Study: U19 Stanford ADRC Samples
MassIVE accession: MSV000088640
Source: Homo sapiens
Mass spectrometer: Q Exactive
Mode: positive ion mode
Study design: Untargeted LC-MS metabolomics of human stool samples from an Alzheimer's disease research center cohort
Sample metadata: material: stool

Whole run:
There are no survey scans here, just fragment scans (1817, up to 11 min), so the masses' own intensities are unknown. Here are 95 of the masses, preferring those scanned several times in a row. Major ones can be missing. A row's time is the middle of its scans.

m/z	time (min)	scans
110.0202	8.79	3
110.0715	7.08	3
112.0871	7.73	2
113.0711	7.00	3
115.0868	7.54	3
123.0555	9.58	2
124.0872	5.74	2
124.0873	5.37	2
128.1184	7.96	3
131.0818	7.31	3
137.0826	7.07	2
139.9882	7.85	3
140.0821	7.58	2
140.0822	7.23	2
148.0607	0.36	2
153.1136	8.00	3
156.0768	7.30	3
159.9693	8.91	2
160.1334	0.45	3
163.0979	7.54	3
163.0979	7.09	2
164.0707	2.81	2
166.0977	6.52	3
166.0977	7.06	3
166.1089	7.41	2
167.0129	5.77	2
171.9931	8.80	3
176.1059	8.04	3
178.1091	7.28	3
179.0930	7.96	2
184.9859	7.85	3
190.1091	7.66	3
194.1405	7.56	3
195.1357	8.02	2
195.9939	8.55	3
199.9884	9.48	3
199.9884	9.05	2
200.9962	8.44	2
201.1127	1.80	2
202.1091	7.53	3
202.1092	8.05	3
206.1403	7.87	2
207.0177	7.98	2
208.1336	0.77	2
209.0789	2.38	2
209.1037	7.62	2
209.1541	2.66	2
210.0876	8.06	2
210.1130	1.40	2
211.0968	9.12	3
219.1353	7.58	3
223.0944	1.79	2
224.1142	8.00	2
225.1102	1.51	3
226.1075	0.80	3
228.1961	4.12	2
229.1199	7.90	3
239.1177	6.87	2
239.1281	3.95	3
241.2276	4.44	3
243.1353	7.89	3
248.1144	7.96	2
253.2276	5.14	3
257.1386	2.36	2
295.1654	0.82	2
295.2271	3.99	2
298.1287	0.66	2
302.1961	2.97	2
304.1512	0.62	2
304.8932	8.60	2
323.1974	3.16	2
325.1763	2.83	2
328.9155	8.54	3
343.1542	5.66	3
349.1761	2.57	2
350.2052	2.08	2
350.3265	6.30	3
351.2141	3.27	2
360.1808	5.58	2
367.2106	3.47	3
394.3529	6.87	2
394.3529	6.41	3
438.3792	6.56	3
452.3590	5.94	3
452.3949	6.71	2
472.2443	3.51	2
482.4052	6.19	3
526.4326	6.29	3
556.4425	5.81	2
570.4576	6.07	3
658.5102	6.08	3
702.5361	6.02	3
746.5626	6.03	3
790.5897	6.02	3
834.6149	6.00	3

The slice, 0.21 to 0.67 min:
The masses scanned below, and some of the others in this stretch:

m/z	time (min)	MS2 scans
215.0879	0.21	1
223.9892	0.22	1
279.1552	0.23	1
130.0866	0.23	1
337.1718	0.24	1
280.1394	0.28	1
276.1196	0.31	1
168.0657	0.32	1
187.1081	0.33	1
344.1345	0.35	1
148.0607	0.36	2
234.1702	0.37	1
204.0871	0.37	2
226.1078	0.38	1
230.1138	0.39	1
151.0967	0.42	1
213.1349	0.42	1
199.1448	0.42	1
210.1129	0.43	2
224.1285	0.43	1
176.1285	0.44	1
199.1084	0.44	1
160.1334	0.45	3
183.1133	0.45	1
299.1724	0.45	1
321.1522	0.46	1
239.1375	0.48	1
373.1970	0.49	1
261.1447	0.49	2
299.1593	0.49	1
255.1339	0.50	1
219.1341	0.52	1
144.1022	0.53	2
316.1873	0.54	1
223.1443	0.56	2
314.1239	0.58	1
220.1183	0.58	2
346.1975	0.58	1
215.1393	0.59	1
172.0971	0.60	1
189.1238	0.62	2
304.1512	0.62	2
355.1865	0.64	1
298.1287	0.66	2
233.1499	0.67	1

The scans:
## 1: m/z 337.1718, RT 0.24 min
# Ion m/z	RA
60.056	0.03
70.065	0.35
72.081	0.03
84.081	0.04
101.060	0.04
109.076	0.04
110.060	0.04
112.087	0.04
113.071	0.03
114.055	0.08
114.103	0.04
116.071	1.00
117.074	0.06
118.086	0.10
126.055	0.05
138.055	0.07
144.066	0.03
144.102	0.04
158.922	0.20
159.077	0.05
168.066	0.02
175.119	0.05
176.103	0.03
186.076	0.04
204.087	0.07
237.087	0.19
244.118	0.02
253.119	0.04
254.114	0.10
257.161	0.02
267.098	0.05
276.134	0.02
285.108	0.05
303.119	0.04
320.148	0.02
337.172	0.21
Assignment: Tentative formulas, best first: C12H25N4O7+ 0.74. If right, neutral C12H24N4O7, [M+H]+. If C12H25N4O7+: peaks explained: 254.114 C11H16N3O4+, 237.087 C11H13N2O4+, 204.087 C8H14NO5+, 186.076 C8H12NO4+, 175.119 C6H15N4O2+, 159.077 C6H11N2O3+, 138.055 C7H8NO2+, 126.055 C6H8NO2+, 118.086 C5H12NO2+, 116.071 C5H10NO2+, 114.055 C5H8NO2+, 112.087 C5H10N3+, 109.076 C6H9N2+, 101.060 C5H9O2+, 84.081 C5H10N+, 70.065 C4H8N+.

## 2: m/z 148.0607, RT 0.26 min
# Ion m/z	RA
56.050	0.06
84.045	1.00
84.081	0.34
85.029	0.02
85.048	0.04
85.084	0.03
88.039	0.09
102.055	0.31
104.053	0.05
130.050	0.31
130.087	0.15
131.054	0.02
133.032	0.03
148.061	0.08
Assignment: Level 3: C5H9NO4 | [M+H]+ | glutamic acid or isomer | NC(CCC(=O)O)C(=O)O.
Annotated peaks: 56.050 C3H6N+ loss of C2H4O4 | 84.045 C4H6NO+ loss of CH2O2 + H2O | 85.029 C4H5O2+ loss of CH5NO2 | 102.055 C4H8NO2+ loss of CH2O2 | 130.050 C5H8NO3+ loss of H2O | 148.061 C5H10NO4+ precursor

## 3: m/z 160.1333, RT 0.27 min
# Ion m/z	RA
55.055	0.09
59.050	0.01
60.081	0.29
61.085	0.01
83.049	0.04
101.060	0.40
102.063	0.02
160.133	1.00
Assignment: Ion formula C8H18NO2+; adduct and structure open.
Annotated peaks: 55.055 C4H7+ loss of C4H11NO2 | 60.081 C3H10N+ loss of C5H8O2 | 83.049 C5H7O+ | 101.060 C5H9O2+ loss of C3H9N | 160.133 C8H18NO2+ precursor

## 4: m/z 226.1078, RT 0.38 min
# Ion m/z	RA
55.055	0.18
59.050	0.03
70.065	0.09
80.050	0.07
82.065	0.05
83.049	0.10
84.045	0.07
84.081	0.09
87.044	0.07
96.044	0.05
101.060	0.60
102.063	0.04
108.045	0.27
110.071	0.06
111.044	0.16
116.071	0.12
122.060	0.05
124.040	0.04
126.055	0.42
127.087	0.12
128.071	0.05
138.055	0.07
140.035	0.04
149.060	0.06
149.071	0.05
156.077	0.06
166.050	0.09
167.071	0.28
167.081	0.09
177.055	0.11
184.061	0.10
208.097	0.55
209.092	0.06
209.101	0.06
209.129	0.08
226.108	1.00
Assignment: Ion C11H16NO4+, likely [M+H]+ of C11H15NO4; structure open.
Annotated peaks: 55.055 C4H7+ loss of C7H9NO4 | 59.050 C3H7O+ loss of C8H9NO3 | 70.065 C4H8N+ loss of C7H8O4 | 80.050 C5H6N+ loss of C6H10O4 | 82.065 C5H8N+ loss of C6H8O4 | 83.049 C5H7O+ loss of C6H9NO3 | 84.045 C4H6NO+ loss of C7H10O3 | 84.081 C5H10N+ loss of C6H6O4 | 87.044 C4H7O2+ loss of C7H9NO2 | 96.044 C5H6NO+ loss of C6H10O3 | 101.060 C5H9O2+ loss of C6H7NO2 | 108.045 C6H6NO+ loss of C5H10O3 | 111.044 C6H7O2+ loss of C5H9NO2 | 116.071 C5H10NO2+ loss of C6H6O2 | 122.060 C7H8NO+ loss of C4H8O3 | 124.040 C6H6NO2+ loss of C5H10O2 | 126.055 C6H8NO2+ loss of C5H8O2 | 128.071 C6H10NO2+ loss of C5H6O2 | 138.055 C7H8NO2+ loss of C4H8O2 | 140.035 C6H6NO3+ loss of C5H10O | 149.060 C9H9O2+ loss of C2H7NO2 | 166.050 C8H8NO3+ loss of C3H8O | 167.071 C9H11O3+ loss of C2H5NO | 177.055 C10H9O3+ | 184.061 C8H10NO4+ loss of C3H6 | 208.097 C11H14NO3+ loss of H2O | 226.108 C11H16NO4+ precursor

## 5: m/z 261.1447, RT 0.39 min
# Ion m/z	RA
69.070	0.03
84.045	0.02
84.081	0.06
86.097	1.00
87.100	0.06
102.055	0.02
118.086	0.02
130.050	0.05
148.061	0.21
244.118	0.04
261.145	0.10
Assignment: [M+H]+, C11H20N2O5, CC(C)CC(N)C(=O)NC(CCC(=O)O)C(=O)O, Leu-Glu [level 2] Could also be Isoleucylglutamate (CCC(C)C(N)C(=O)NC(CCC(=O)O)C(=O)O).
Annotated peaks: 69.070 C5H9+ loss of C6H12N2O5 | 84.045 C4H6NO+ loss of C7H15NO4 | 84.081 C5H10N+ loss of C6H11NO5 | 86.097 C5H12N+ loss of C6H9NO5 | 102.055 C4H8NO2+ loss of C7H13NO3 | 118.086 C5H12NO2+ loss of C6H9NO3 | 130.050 C5H8NO3+ loss of C6H13NO2 | 148.061 C5H10NO4+ loss of C6H11NO | 261.145 C11H21N2O5+ precursor

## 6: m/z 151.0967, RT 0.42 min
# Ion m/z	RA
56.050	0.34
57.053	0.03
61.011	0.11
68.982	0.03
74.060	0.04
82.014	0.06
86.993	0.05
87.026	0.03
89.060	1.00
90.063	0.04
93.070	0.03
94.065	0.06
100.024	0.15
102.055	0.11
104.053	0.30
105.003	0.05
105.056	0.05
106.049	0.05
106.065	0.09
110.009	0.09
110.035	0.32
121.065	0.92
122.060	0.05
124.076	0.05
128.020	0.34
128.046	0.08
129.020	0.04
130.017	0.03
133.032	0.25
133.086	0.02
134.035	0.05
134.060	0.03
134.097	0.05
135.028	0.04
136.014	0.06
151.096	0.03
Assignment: Tentatively Triethylene glycol, OCCOCCOCCO (C6H14O4, [M+H]+). Some main peaks are unassigned, so the spectrum may be mixed.

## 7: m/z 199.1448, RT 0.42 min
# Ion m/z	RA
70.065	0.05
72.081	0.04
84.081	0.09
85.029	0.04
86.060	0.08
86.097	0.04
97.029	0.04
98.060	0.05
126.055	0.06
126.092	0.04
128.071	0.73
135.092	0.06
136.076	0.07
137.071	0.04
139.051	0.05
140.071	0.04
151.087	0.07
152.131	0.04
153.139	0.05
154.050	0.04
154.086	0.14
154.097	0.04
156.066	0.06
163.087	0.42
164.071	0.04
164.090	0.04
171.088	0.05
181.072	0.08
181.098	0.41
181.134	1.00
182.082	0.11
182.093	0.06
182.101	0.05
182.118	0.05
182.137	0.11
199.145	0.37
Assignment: Ion C10H19N2O2+, likely [M+H]+ of C10H18N2O2; structure open.
Annotated peaks: 70.065 C4H8N+ loss of C6H11NO2 | 72.081 C4H10N+ loss of C6H9NO2 | 84.081 C5H10N+ loss of C5H9NO2 | 85.029 C4H5O2+ loss of C6H14N2 | 86.060 C4H8NO+ loss of C6H11NO | 86.097 C5H12N+ loss of C5H7NO2 | 98.060 C5H8NO+ loss of C5H11NO | 126.055 C6H8NO2+ loss of C4H11N | 128.071 C6H10NO2+ loss of C4H9N | 135.092 C8H11N2+ | 136.076 C8H10NO+ | 137.071 C7H9N2O+ | 151.087 C8H11N2O+ | 153.139 C9H17N2+ loss of CH2O2 | 154.086 C8H12NO2+ loss of C2H7N | 181.134 C10H17N2O+ loss of H2O | 182.118 C10H16NO2+ loss of NH3 | 199.145 C10H19N2O2+ precursor

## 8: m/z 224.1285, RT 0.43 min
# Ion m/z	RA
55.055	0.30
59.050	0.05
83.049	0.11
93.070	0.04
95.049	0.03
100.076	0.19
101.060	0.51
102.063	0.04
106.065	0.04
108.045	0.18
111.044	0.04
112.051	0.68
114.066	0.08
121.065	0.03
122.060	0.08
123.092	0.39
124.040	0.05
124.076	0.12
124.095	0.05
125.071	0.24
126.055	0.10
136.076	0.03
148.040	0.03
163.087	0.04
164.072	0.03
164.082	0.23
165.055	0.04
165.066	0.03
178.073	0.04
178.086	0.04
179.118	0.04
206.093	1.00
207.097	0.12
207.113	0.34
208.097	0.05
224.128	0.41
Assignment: Ion formula C12H18NO3+; adduct and structure open. A better scan would help confirm this.

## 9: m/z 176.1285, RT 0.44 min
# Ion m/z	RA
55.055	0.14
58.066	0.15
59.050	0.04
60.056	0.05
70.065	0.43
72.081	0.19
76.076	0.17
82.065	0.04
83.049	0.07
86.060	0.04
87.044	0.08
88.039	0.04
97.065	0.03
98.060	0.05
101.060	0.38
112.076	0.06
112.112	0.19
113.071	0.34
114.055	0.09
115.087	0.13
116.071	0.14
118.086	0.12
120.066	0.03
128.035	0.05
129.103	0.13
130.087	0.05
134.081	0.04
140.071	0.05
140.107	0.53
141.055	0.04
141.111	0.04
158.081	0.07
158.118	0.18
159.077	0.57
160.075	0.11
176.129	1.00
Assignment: Ion C8H18NO3+, likely [M+H]+ of C8H17NO3; structure open.
Annotated peaks: 55.055 C4H7+ loss of C4H11NO3 | 58.066 C3H8N+ loss of C5H10O3 | 59.050 C3H7O+ loss of C5H11NO2 | 70.065 C4H8N+ loss of C4H10O3 | 72.081 C4H10N+ loss of C4H8O3 | 76.076 C3H10NO+ loss of C5H8O2 | 82.065 C5H8N+ | 83.049 C5H7O+ | 86.060 C4H8NO+ loss of C4H10O2 | 87.044 C4H7O2+ loss of C4H11NO | 88.039 C3H6NO2+ loss of C5H12O | 97.065 C6H9O+ | 98.060 C5H8NO+ | 101.060 C5H9O2+ loss of C3H9NO | 112.076 C6H10NO+ | 112.112 C7H14N+ loss of CH2O2 + H2O | 114.055 C5H8NO2+ | 116.071 C5H10NO2+ loss of C3H8O | 118.086 C5H12NO2+ loss of C3H6O | 120.066 C4H10NO3+ loss of C4H8 | 130.087 C6H12NO2+ loss of C2H6O | 134.081 C5H12NO3+ loss of C3H6 | 140.107 C8H14NO+ loss of 2 H2O | 158.118 C8H16NO2+ loss of H2O | 176.129 C8H18NO3+ precursor
Ranked candidates for C8H17NO3 [M+H]+: 5-(2-hydroxypropylamino)pentanoic acid, CC(O)CNCCCCC(=O)O 0.33 | 5-(1-hydroxypropan-2-ylamino)pentanoic acid, CC(CO)NCCCCC(=O)O 0.06 | something else 0.61

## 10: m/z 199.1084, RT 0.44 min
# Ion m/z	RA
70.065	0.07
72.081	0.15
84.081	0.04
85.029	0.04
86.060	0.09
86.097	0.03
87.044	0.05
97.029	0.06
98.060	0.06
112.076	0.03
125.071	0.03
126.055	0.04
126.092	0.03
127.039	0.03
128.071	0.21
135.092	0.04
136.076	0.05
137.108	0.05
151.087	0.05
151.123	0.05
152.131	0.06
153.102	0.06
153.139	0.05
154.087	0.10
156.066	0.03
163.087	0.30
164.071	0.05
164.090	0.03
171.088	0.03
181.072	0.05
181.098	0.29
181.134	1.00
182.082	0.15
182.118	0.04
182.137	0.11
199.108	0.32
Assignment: Ion C9H15N2O3+, likely [M+H]+ of C9H14N2O3; structure open.

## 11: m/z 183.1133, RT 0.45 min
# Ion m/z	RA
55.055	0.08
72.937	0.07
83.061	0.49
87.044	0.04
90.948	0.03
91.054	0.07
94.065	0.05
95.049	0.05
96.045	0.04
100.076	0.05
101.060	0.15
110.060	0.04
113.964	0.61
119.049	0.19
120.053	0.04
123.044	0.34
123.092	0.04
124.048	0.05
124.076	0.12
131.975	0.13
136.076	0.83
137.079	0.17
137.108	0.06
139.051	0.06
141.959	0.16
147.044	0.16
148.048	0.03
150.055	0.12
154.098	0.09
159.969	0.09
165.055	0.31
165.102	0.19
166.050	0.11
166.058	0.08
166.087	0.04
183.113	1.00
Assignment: Best ion formula, uncertain: C9H15N2O2+. A better scan would help confirm this.
Annotated peaks: 55.055 C4H7+ loss of C5H8N2O2 | 83.061 C4H7N2+ loss of C5H8O2 | 87.044 C4H7O2+ loss of C5H8N2 | 91.054 C7H7+ loss of C2H8N2O2 | 94.065 C6H8N+ loss of C3H7NO2 | 95.049 C6H7O+ loss of C3H8N2O | 96.045 C5H6NO+ loss of C4H9NO | 100.076 C5H10NO+ loss of C4H5NO | 101.060 C5H9O2+ loss of C4H6N2 | 110.060 C6H8NO+ loss of C3H7NO | 119.049 C8H7O+ | 123.044 C7H7O2+ loss of C2H8N2 | 123.092 C7H11N2+ loss of C2H4O2 | 124.076 C7H10NO+ loss of C2H5NO | 136.076 C8H10NO+ loss of CH5NO | 137.108 C8H13N2+ loss of CH2O2 | 139.051 C6H7N2O2+ loss of C3H8 | 165.102 C9H13N2O+ loss of H2O | 166.087 C9H12NO2+ loss of NH3 | 183.113 C9H15N2O2+ precursor

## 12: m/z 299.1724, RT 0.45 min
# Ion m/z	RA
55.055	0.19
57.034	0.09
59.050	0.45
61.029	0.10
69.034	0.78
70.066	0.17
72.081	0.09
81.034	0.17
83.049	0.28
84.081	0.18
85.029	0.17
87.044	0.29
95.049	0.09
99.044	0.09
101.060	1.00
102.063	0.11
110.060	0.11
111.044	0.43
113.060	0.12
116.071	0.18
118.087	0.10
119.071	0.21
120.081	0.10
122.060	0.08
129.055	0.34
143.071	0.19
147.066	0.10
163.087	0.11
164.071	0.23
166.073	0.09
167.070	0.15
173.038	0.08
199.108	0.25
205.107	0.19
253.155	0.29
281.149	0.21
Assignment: Best ion formula, uncertain: C13H23N4O4+. A better scan would help confirm this.
Annotated peaks: 55.055 C4H7+ | 57.034 C3H5O+ | 59.050 C3H7O+ | 61.029 C2H5O2+ | 69.034 C4H5O+ | 70.066 C4H8N+ | 72.081 C4H10N+ | 81.034 C5H5O+ | 83.049 C5H7O+ | 84.081 C5H10N+ | 85.029 C4H5O2+ | 87.044 C4H7O2+ | 95.049 C6H7O+ | 99.044 C5H7O2+ | 101.060 C5H9O2+ loss of C8H14N4O2 | 110.060 C6H8NO+ loss of C7H15N3O3 | 111.044 C6H7O2+ loss of C7H16N4O2 | 113.060 C6H9O2+ loss of C7H14N4O2 | 116.071 C5H10NO2+ loss of C8H13N3O2 | 118.087 C5H12NO2+ loss of C8H11N3O2 | 119.071 C5H11O3+ loss of C8H12N4O | 120.081 C8H10N+ loss of C5H13N3O4 | 122.060 C7H8NO+ loss of C6H15N3O3 | 129.055 C6H9O3+ loss of C7H14N4O | 143.071 C7H11O3+ loss of C6H12N4O | 147.066 C6H11O4+ loss of C7H12N4 | 163.087 C9H11N2O+ loss of C4H12N2O3 | 164.071 C9H10NO2+ loss of C4H13N3O2 | 167.070 C9H11O3+ loss of C4H12N4O | 199.108 C9H15N2O3+ loss of C4H8N2O

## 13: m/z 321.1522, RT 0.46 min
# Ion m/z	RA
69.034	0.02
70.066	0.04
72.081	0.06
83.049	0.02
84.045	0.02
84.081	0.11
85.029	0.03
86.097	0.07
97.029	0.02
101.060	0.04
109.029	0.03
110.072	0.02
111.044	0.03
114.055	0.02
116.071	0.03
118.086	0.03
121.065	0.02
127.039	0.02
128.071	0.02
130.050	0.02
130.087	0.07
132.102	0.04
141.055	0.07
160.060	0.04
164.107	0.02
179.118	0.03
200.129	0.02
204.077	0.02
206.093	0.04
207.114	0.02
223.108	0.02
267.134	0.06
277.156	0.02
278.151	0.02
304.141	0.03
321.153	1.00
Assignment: By mass alone: 164.107 C10H14NO+, 160.060 C6H10NO4+, 141.055 C7H9O3+, 132.102 C6H14NO2+, 130.087 C6H12NO2+, 130.050 C5H8NO3+, 128.071 C6H10NO2+, 127.039 C6H7O3+, 121.065 C8H9O+, 118.086 C5H12NO2+, 116.071 C5H10NO2+, 114.055 C5H8NO2+, 111.044 C6H7O2+, 110.072 C5H8N3+, 109.029 C6H5O2+, 101.060 C5H9O2+, 97.029 C5H5O2+, 86.097 C5H12N+, 85.029 C4H5O2+, 84.081 C5H10N+, 84.045 C4H6NO+, 83.049 C5H7O+, 72.081 C4H10N+, 70.066 C4H8N+, 69.034 C4H5O+. Possible markers: 110.072 (histidine immonium), 86.097 (leucine or isoleucine immonium), 84.081 (lysine or pipecolate immonium).

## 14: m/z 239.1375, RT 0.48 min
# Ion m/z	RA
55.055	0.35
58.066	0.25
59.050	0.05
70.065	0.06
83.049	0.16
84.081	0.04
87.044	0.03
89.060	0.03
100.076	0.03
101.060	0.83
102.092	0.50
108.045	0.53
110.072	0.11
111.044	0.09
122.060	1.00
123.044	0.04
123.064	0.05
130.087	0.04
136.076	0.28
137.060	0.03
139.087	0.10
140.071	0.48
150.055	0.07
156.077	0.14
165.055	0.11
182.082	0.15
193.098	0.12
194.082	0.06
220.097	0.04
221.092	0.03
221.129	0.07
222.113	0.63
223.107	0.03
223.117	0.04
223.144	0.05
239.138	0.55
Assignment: Best ion formula, uncertain: C10H20N2NaO3+. A better scan would help confirm this.
Annotated peaks: 55.055 C4H7+ loss of C6H13N2NaO3 | 58.066 C3H8N+ loss of C7H12NNaO3 | 59.050 C3H7O+ loss of C7H13N2NaO2 | 70.065 C4H8N+ loss of C6H12NNaO3 | 83.049 C5H7O+ loss of C5H13N2NaO2 | 84.081 C5H10N+ loss of C5H10NNaO3 | 101.060 C5H9O2+ loss of C5H11N2NaO | 102.092 C5H12NO+ loss of C5H8NNaO2 | 108.045 C6H6NO+ | 111.044 C6H7O2+ | 122.060 C7H8NO+ | 123.044 C7H7O2+ | 136.076 C8H10NO+ | 139.087 C7H11N2O+ | 140.071 C7H10NO2+ | 239.138 C10H20N2NaO3+ precursor

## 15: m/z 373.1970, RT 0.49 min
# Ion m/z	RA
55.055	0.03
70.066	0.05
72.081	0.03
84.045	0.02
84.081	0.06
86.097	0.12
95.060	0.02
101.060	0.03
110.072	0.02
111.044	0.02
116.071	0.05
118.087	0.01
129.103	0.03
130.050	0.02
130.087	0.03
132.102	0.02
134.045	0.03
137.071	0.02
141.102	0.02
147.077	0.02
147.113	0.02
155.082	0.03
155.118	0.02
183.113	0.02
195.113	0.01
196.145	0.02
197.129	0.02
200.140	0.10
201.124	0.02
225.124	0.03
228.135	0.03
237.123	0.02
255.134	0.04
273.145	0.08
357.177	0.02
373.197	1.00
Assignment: By mass alone: 155.118 C8H15N2O+, 155.082 C7H11N2O2+, 147.113 C6H15N2O2+, 147.077 C5H11N2O3+, 141.102 C7H13N2O+, 137.071 C7H9N2O+, 132.102 C6H14NO2+, 130.087 C6H12NO2+, 130.050 C5H8NO3+, 129.103 C6H13N2O+, 118.087 C5H12NO2+, 116.071 C5H10NO2+, 111.044 C6H7O2+, 110.072 C5H8N3+, 101.060 C5H9O2+, 95.060 C5H7N2+, 86.097 C5H12N+, 84.081 C5H10N+, 84.045 C4H6NO+, 72.081 C4H10N+, 70.066 C4H8N+. Possible markers: 110.072 (histidine immonium), 86.097 (leucine or isoleucine immonium), 84.081 (lysine or pipecolate immonium).

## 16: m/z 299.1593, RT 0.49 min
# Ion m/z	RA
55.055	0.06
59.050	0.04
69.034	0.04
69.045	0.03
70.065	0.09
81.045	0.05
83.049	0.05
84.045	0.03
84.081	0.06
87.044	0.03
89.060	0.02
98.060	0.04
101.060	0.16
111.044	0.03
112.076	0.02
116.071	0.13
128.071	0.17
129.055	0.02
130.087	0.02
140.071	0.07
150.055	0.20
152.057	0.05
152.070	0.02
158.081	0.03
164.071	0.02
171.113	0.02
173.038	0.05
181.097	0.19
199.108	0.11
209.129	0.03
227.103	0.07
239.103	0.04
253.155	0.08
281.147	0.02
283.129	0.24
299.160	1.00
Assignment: Precursor loses CH2O2 to 253.155. By mass alone: 171.113 C8H15N2O2+, 158.081 C7H12NO3+, 152.070 C8H10NO2+, 140.071 C7H10NO2+, 130.087 C6H12NO2+, 129.055 C6H9O3+, 128.071 C6H10NO2+, 116.071 C5H10NO2+, 112.076 C6H10NO+, 111.044 C6H7O2+, 101.060 C5H9O2+, 98.060 C5H8NO+, 89.060 C4H9O2+, 87.044 C4H7O2+, 84.081 C5H10N+, 84.045 C4H6NO+, 83.049 C5H7O+, 81.045 C4H5N2+, 70.065 C4H8N+, 69.045 C3H5N2+, 69.034 C4H5O+, 59.050 C3H7O+, 55.055 C4H7+. Possible markers: 84.081 (lysine or pipecolate immonium), 70.065 (proline immonium).

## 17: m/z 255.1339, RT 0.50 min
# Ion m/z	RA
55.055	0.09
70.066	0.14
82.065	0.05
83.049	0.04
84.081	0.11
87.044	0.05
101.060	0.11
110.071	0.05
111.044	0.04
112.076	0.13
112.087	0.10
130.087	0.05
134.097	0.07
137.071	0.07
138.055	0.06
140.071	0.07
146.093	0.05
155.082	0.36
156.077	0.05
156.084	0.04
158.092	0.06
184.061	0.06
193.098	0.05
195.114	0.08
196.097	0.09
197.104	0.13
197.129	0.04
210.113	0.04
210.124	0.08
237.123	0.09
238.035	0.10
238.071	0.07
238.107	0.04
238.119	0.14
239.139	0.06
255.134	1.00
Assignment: Best ion formula, uncertain: C12H19N2O4+.
Annotated peaks: 55.055 C4H7+ | 70.066 C4H8N+ loss of C8H11NO4 | 82.065 C5H8N+ loss of C7H11NO4 | 83.049 C5H7O+ loss of C7H12N2O3 | 84.081 C5H10N+ loss of C7H9NO4 | 87.044 C4H7O2+ loss of C8H12N2O2 | 101.060 C5H9O2+ loss of C7H10N2O2 | 111.044 C6H7O2+ loss of C6H12N2O2 | 112.076 C6H10NO+ loss of C6H9NO3 | 130.087 C6H12NO2+ loss of C6H7NO2 | 134.097 C9H12N+ loss of C3H7NO4 | 137.071 C7H9N2O+ loss of C5H10O3 | 138.055 C7H8NO2+ loss of C5H11NO2 | 140.071 C7H10NO2+ loss of C5H9NO2 | 155.082 C7H11N2O2+ loss of C5H8O2 | 184.061 C8H10NO4+ loss of C4H9N | 193.098 C10H13N2O2+ loss of C2H6O2 | 195.114 C10H15N2O2+ loss of C2H4O2 | 196.097 C10H14NO3+ loss of C2H5NO | 197.129 C10H17N2O2+ loss of C2H2O2 | 210.113 C11H16NO3+ loss of CH3NO | 237.123 C12H17N2O3+ loss of H2O | 238.107 C12H16NO4+ loss of NH3 | 255.134 C12H19N2O4+ precursor

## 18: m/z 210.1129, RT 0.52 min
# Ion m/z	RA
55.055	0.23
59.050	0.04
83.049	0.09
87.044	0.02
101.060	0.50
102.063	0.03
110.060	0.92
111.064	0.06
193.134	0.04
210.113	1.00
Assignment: Ion formula C11H16NO3+; adduct and structure open.
Annotated peaks: 55.055 C4H7+ loss of C7H9NO3 | 83.049 C5H7O+ loss of C6H9NO2 | 101.060 C5H9O2+ loss of C6H7NO | 110.060 C6H8NO+ loss of C5H8O2 | 210.113 C11H16NO3+ precursor

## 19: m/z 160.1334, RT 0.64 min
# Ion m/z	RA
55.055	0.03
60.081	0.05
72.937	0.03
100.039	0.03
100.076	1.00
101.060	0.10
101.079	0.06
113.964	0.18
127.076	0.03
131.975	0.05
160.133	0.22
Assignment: Ion formula C8H18NO2+; adduct and structure open.
Annotated peaks: 60.081 C3H10N+ loss of C5H8O2 | 100.076 C5H10NO+ loss of C3H8O | 101.060 C5H9O2+ loss of C3H9N | 160.133 C8H18NO2+ precursor

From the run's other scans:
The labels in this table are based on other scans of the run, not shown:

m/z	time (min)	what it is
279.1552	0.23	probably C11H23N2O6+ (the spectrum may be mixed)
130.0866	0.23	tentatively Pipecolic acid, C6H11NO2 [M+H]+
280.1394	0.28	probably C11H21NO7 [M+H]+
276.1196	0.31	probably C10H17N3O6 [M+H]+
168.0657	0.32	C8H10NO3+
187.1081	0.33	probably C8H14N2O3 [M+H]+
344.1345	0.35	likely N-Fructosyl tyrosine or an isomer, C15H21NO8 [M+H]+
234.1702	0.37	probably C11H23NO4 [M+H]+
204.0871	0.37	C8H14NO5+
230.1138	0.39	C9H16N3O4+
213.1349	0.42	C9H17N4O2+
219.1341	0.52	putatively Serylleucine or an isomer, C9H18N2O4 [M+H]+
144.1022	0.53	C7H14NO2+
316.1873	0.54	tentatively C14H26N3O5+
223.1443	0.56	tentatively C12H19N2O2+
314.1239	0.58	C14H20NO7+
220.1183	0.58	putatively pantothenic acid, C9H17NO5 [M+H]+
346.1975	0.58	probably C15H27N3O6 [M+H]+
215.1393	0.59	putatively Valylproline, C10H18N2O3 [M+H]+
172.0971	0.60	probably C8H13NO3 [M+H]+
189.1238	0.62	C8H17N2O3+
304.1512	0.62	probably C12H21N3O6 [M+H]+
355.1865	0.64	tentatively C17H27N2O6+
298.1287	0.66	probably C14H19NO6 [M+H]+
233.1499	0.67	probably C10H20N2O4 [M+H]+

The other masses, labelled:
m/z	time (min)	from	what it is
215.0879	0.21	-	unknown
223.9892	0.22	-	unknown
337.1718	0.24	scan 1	unknown
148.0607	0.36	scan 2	tentatively glutamic acid or an isomer, C5H9NO4 [M+H]+
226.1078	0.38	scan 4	probably C11H15NO4 [M+H]+
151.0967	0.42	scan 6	tentatively Triethylene glycol, C6H14O4 [M+H]+ (the spectrum may be mixed), usually a lab contaminant
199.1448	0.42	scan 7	probably C10H18N2O2 [M+H]+
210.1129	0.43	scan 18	C11H16NO3+
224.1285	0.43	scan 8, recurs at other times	probably C12H18NO3+ (perhaps background, or a peak's tail)
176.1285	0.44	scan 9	probably C8H17NO3 [M+H]+
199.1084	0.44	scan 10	probably C9H14N2O3 [M+H]+
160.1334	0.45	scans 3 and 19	C8H18NO2+
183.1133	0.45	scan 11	tentatively C9H15N2O2+
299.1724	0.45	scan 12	tentatively C13H23N4O4+
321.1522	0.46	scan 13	unknown
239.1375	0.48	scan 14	tentatively C10H20N2NaO3+
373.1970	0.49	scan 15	unknown
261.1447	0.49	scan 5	putatively Leu-Glu or an isomer, C11H20N2O5 [M+H]+
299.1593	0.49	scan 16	unknown
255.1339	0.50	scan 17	tentatively C12H19N2O4+